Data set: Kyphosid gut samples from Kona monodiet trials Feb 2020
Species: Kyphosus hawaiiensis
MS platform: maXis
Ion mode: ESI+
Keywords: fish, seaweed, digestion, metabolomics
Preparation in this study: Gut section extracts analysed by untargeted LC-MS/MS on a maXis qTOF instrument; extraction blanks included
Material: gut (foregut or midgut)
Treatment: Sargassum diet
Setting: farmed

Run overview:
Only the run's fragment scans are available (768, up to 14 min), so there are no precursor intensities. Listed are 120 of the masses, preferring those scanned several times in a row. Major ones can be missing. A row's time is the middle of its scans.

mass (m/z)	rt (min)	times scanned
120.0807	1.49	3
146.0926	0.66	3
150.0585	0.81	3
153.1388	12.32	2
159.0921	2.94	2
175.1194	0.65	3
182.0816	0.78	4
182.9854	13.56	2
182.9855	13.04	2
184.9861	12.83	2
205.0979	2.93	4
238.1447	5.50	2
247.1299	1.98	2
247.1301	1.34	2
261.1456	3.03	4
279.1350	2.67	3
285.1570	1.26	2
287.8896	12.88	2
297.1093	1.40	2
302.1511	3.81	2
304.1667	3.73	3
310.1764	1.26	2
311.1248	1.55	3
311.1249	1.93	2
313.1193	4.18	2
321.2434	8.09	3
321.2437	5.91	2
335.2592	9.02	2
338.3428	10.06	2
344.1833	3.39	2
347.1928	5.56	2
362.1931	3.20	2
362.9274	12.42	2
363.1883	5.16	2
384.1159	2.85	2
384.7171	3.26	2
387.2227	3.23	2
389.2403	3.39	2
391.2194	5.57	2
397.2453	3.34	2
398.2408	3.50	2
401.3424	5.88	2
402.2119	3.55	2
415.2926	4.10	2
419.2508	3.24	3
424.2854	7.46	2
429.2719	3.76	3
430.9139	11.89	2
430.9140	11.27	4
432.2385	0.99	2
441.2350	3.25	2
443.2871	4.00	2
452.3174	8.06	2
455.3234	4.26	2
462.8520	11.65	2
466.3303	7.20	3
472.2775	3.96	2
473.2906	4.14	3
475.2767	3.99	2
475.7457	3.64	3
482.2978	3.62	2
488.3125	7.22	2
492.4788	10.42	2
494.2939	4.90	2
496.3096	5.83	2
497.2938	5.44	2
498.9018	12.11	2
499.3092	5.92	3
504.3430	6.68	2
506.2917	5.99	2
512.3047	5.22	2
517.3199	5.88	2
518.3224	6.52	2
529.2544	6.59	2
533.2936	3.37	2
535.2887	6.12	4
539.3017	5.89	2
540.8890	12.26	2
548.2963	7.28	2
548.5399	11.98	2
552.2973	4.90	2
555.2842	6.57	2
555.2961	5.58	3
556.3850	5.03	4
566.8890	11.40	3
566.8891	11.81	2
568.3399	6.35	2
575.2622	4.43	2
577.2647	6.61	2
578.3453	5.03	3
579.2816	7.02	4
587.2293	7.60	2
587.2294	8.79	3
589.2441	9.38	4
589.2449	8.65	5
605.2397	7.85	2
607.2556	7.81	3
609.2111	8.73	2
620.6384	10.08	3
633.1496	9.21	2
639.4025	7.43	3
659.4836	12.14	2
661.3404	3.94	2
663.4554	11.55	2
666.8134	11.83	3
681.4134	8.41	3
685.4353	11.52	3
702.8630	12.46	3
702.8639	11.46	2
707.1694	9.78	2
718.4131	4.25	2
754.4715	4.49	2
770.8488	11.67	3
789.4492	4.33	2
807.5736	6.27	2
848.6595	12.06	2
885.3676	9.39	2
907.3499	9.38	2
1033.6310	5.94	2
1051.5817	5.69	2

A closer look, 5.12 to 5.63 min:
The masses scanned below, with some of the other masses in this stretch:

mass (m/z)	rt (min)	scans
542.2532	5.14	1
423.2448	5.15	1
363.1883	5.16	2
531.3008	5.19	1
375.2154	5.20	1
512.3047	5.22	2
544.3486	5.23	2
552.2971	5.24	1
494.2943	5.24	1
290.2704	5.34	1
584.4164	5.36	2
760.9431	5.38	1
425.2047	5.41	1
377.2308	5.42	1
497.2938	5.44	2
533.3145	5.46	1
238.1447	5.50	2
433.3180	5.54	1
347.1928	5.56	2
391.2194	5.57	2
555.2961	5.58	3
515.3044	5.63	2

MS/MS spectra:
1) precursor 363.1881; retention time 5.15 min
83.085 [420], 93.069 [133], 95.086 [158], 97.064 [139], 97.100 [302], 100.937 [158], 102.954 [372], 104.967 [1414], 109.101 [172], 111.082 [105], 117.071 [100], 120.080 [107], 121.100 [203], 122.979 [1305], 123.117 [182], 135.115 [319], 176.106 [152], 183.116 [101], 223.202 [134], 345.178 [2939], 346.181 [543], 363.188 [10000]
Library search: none. No confident formula. Small ions: 123.117 C9H15+, 109.101 C8H13+, 97.100 C7H13+, 95.086 C7H11+, 83.085 C6H11+.

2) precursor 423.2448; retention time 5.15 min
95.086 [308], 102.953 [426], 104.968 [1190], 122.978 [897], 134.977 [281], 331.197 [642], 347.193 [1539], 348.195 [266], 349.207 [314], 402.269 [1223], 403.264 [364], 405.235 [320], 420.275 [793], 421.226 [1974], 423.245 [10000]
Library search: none. No confident formula. Losses from the precursor: H2O to 405.235. Small ions: 95.086 C7H11+.

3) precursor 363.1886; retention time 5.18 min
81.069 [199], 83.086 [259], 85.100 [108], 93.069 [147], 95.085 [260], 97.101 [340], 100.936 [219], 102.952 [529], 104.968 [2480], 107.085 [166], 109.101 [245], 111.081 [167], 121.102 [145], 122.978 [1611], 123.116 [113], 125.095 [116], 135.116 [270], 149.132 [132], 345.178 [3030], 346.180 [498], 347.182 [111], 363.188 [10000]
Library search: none. No confident formula. Losses from the precursor: H2O to 345.178. Small ions: 135.116 C10H15+, 109.101 C8H13+, 107.085 C8H11+, 97.101 C7H13+, 95.085 C7H11+, 83.086 C6H11+, 81.069 C6H9+.

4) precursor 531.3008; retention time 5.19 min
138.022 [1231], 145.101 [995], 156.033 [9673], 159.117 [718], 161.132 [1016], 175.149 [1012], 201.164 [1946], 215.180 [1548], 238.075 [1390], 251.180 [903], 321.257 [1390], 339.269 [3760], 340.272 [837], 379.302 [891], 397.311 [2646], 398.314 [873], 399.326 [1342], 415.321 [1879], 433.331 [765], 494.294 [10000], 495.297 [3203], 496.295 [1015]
The ion is C27H47O8S+. This scan alone may not settle the call.

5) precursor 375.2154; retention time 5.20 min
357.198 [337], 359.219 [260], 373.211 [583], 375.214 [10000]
Ion C20H32NaO5+, likely [M+Na]+ of C20H32O5; structure open.

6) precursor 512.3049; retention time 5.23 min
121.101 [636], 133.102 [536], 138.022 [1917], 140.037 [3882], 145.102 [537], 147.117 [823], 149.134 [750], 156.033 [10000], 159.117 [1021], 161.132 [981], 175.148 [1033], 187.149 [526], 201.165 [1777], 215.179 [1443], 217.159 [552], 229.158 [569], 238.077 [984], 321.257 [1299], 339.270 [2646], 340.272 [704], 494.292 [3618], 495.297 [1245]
Level 3: related to the [M+H-H2O]+ ion of a known compound, CC(CCC(=O)NC(CCS(=O)(=O)O)C(=O)O)C1CCC2C3C(O)CC4CC(O)CCC4(C)C3CCC12C, with -CO (-27.9949 Da). 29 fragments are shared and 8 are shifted. Ion formula C27H46NO6S+. Treat the relationship as a lead only.
Peak formulas, by exact mass: 121.101: C9H13+; 133.102: C10H13+; 138.022: C3H8NO3S+; 145.102: C11H13+; 147.117: C11H15+; 156.033: C3H10NO4S+; 159.117: C12H15+; 161.132: C12H17+; 175.148: C13H19+; 215.179: C16H23+; 217.159: C15H21O+; 229.158: C16H21O+; 321.257: C24H33+; 494.292: C27H44NO5S+ (H2O lost)

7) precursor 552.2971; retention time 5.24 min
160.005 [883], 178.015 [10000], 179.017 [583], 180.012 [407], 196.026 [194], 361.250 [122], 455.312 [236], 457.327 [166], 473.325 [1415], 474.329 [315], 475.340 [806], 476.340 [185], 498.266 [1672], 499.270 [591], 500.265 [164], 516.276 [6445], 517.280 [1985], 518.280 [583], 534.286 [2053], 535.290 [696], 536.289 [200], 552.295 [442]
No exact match. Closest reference: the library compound, CC(CCC(=O)NC(CCS(=O)(=O)O)C(=O)O)C1CCC2C3C(O)CC4CC(O)CCC4(C)C3CCC12C ([M+Na]+ 580.2915), shifted by -27.9949 (-CO). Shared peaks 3, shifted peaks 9. Formula C27H47NO7S, [M+Na]+. The scaffold is a hypothesis.
Peak formulas, by exact mass: 178.015: C3H9NNaO4S+; 534.286: C27H45NNaO6S+ (H2O lost); 552.295: C27H47NNaO7S+ precursor

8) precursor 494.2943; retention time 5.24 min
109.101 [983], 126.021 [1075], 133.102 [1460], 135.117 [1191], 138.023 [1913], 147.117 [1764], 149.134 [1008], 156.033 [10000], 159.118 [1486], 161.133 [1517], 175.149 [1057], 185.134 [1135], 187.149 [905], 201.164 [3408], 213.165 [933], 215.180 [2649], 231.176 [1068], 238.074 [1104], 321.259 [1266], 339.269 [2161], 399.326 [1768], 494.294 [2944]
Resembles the [M+H-2H2O]+ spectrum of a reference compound (CC(CCC(=O)NC(CCS(=O)(=O)O)C(=O)O)C1CCC2C3C(O)CC4CC(O)CCC4(C)C3CCC12C, m/z 522.2884); the precursor differs by -CO. (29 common, 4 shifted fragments) That gives C27H44NO5S+. The formula is firmer than the structure.
Peak formulas, by exact mass: 109.101: C8H13+; 133.102: C10H13+; 135.117: C10H15+; 138.023: C3H8NO3S+; 147.117: C11H15+; 156.033: C3H10NO4S+; 161.133: C12H17+; 175.149: C13H19+; 187.149: C14H19+; 201.164: C15H21+; 213.165: C16H21+; 215.180: C16H23+; 231.176: C16H23O+; 238.074: C8H16NO5S+; 321.259: C24H33+; 339.269: C24H35O+; 494.294: C27H44NO5S+ precursor

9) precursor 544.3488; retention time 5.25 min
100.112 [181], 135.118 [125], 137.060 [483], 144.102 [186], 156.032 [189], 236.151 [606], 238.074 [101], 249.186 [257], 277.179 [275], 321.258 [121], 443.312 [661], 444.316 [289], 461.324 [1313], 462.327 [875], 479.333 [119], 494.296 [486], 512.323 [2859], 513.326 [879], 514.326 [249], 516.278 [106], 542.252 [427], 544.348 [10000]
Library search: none. No confident formula. Losses from the precursor: CH4O to 512.323. Small ions: 100.112 C6H14N+.

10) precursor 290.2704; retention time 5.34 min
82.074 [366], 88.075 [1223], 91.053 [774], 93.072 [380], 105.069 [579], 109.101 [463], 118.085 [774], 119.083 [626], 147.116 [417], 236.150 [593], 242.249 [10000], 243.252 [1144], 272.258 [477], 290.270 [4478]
Ion C16H36NO3+, likely [M+H]+ of C16H35NO3; structure open. Confidence 0.79. Likely class: Organonitrogen compounds.
Chance of each structure for C16H35NO3 [M+H]+: N,N-bis(2-hydroxyethyl)dodecan-1-amine oxide, CCCCCCCCCCCC[N+]([O-])(CCO)CCO: 46%; none of these: 54%
Peak formulas, by exact mass: 88.075: C4H10NO+; 91.053: C7H7+; 105.069: C8H9+; 109.101: C8H13+; 147.116: C11H15+; 242.249: C15H32NO+ (CH4O2 lost); 272.258: C16H34NO2+ (H2O lost); 290.270: C16H36NO3+ precursor

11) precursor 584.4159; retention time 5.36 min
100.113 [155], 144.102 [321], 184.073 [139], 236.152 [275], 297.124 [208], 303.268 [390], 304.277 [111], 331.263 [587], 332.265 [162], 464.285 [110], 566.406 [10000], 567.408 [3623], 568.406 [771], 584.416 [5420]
Ion C32H58NO8+, likely [M+H]+ of C32H57NO8; structure open. Confidence 0.74.
Peak formulas, by exact mass: 331.263: C22H35O2+; 566.406: C32H56NO7+ (H2O lost); 584.416: C32H58NO8+ precursor

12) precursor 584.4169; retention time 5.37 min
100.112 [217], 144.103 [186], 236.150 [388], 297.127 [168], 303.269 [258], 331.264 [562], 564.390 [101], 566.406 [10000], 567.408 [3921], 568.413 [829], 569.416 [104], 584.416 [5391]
Ion C32H58NO8+, likely [M+H]+ of C32H57NO8; structure open. Confidence 0.74.
Peak formulas, by exact mass: 331.264: C22H35O2+; 566.406: C32H56NO7+ (H2O lost); 584.416: C32H58NO8+ precursor

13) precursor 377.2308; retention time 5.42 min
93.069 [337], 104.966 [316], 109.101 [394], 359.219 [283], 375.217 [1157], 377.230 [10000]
Tentative composition C20H34NaO5+.

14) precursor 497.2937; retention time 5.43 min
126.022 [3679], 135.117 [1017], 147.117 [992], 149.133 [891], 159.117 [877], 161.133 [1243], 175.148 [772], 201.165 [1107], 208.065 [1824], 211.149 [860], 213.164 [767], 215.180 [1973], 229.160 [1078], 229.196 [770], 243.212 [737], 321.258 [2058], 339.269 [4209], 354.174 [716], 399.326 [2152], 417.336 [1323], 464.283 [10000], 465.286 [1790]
The ion is C27H45O6S+. This scan alone may not settle the call. Some main peaks are unassigned, so the spectrum may be mixed.

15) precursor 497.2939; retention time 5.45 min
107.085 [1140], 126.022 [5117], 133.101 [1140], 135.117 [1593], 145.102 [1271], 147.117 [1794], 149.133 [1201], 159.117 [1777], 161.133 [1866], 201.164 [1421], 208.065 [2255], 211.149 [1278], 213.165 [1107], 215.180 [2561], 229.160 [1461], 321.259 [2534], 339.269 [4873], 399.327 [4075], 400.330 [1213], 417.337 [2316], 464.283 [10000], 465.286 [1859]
The ion is C27H45O6S+. This scan alone may not settle the call. Confidence 0.97.
Peak formulas, by exact mass: 107.085: C8H11+; 133.101: C10H13+; 135.117: C10H15+; 145.102: C11H13+; 147.117: C11H15+; 149.133: C11H17+; 159.117: C12H15+; 161.133: C12H17+; 201.164: C15H21+; 211.149: C16H19+; 213.165: C16H21+; 215.180: C16H23+; 229.160: C16H21O+; 339.269: C24H35O+; 399.327: C27H43O2+ (H2O4S lost); 417.337: C27H45O3+ (SO3 lost)

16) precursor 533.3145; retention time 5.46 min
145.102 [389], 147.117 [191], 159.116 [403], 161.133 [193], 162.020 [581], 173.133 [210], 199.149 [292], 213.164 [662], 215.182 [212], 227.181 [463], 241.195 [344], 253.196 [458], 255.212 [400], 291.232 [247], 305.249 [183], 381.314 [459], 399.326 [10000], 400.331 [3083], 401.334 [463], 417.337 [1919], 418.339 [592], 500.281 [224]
The ion is C27H49O8S+.

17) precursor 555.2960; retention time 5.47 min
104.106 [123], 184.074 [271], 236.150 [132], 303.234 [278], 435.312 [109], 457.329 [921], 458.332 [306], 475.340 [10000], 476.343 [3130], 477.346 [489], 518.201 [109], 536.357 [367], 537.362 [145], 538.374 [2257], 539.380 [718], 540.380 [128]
Tentatively CC(CCCC(C)(O)COS(=O)(=O)O)C1CCC2C3C(O)CC4CC(O)CCC4(C)C3CC(O)C12C or a related isomer (C27H48O8S, [M+Na]+). Confidence 0.65. Likely class: Steroids and steroid derivatives. This scan alone may not settle the call.
Peak formulas, by exact mass: 457.329: C27H46NaO4+ (H2O4S lost); 475.340: C27H48NaO5+ (SO3 lost)

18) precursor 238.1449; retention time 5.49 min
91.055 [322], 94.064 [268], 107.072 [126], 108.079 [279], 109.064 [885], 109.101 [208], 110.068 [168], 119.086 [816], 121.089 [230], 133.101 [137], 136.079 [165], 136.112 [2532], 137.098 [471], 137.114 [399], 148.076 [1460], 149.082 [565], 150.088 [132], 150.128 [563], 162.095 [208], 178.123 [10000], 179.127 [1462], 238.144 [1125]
Ion C13H20NO3+, likely [M+H]+ of C13H19NO3; structure open. Confidence 0.88.
Peak formulas, by exact mass: 109.064: C7H9O+; 119.086: C9H11+; 136.112: C9H14N+; 148.076: C9H10NO+ (C4H10O2 lost); 150.128: C10H16N+ (C3H4O3 lost); 178.123: C11H16NO+ (C2H4O2 lost); 238.144: C13H20NO3+ precursor

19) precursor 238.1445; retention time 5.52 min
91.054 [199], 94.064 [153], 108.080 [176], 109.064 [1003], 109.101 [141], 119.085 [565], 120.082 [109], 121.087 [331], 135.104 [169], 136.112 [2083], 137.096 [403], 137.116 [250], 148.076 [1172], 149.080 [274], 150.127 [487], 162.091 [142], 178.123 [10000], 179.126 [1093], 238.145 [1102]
Ion C13H20NO3+, likely [M+H]+ of C13H19NO3; structure open. Confidence 0.86.
Peak formulas, by exact mass: 109.064: C7H9O+; 119.085: C9H11+; 136.112: C9H14N+; 137.096: C9H13O+; 148.076: C9H10NO+ (C4H10O2 lost); 150.127: C10H16N+ (C3H4O3 lost); 178.123: C11H16NO+ (C2H4O2 lost); 238.145: C13H20NO3+ precursor

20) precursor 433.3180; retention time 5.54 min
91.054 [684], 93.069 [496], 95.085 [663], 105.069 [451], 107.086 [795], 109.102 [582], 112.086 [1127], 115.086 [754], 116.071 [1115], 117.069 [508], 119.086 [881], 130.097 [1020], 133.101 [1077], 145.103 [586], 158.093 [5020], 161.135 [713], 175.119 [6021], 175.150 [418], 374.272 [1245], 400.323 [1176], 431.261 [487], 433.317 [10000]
Ion C24H41N4O3+, likely [M+H]+ of C24H40N4O3; structure open. Confidence 0.96. Likely class: Carboxylic acids and derivatives.
Peak formulas, by exact mass: 91.054: C7H7+; 93.069: C7H9+; 95.085: C7H11+; 105.069: C8H9+; 107.086: C8H11+; 115.086: C5H11N2O+; 116.071: C5H10NO2+; 119.086: C9H11+; 130.097: C5H12N3O+; 133.101: C10H13+; 158.093: C6H12N3O2+; 175.119: C6H15N4O2+; 433.317: C24H41N4O3+ precursor

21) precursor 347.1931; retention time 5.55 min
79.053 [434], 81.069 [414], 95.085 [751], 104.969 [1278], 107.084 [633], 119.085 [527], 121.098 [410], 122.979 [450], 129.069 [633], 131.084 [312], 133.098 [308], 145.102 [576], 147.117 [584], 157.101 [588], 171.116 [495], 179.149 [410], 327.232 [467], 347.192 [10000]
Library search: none. No confident formula. Small ions: 147.117 C11H15+, 145.102 C11H13+, 119.085 C9H11+, 81.069 C6H9+.

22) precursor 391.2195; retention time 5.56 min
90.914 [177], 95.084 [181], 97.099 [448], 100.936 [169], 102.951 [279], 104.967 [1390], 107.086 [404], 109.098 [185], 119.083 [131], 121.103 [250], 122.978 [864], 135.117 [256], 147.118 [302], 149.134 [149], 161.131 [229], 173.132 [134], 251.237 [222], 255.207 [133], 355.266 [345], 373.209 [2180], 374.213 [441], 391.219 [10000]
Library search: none. No confident formula. Losses from the precursor: H2O to 373.209. Small ions: 173.132 C13H17+, 147.118 C11H15+, 135.117 C10H15+, 107.086 C8H11+.

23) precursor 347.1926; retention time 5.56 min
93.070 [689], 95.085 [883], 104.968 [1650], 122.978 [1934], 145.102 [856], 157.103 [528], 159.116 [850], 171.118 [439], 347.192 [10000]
Tentative composition C14H27N4O6+. The call may need more than this one scan.

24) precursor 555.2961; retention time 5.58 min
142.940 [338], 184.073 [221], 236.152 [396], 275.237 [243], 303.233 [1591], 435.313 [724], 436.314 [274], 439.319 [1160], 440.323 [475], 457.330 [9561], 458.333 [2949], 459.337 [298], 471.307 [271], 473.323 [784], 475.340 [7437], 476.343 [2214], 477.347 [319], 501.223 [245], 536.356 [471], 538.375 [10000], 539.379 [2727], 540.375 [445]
The ion is C27H48NaO8S+.

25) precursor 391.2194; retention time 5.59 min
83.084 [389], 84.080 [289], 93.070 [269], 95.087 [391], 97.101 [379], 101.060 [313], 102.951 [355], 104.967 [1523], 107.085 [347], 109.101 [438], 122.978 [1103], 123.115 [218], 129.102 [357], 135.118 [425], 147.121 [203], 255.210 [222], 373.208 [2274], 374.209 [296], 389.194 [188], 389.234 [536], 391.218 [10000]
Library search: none. No confident formula. Losses from the precursor: H2O to 373.208. Small ions: 135.118 C10H15+, 109.101 C8H13+, 107.085 C8H11+, 101.060 C5H9O2+, 97.101 C7H13+, 93.070 C7H9+, 84.080 C5H10N+.

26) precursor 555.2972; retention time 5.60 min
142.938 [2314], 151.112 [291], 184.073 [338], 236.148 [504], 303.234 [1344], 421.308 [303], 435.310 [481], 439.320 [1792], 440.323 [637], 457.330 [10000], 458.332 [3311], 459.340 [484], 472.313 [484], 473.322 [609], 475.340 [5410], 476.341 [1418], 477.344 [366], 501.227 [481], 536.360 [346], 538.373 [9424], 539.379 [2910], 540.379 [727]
Tentatively 5b-Cyprinol sulfate, CC(CCCC(CO)COS(=O)(=O)O)C1CCC2C3C(O)CC4CC(O)CCC4(C)C3CC(O)C12C or a related isomer (C27H48O8S, [M+Na]+).

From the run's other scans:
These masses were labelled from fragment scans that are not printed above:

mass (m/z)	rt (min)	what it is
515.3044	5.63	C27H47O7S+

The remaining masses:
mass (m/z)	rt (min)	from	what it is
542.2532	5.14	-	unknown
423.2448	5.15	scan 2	unknown
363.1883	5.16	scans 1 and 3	unknown
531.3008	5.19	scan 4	probably C27H47O8S+
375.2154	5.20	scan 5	probably C20H32O5 [M+Na]+
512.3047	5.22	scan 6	C27H46NO6S+
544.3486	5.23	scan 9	unknown
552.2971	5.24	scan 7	probably C27H47NO7S [M+Na]+
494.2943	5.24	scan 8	C27H44NO5S+
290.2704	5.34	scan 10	probably C16H35NO3 [M+H]+
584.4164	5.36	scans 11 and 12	probably C32H57NO8 [M+H]+
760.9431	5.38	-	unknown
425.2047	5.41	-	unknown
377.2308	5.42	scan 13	tentatively C20H34NaO5+
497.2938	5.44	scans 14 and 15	probably C27H45O6S+ (the spectrum may be mixed)
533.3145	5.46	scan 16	probably C27H49O8S+
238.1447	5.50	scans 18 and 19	probably C13H19NO3 [M+H]+
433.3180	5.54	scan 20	probably C24H40N4O3 [M+H]+
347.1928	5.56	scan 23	tentatively C14H27N4O6+
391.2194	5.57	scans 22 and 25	unknown
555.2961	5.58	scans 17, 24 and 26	tentatively CC(CCCC(C)(O)COS(=O)(=O)O)C1CCC2C3C(O)CC4CC(O)CCC4(C)C3CC(O)C12C or an isomer, C27H48O8S [M+Na]+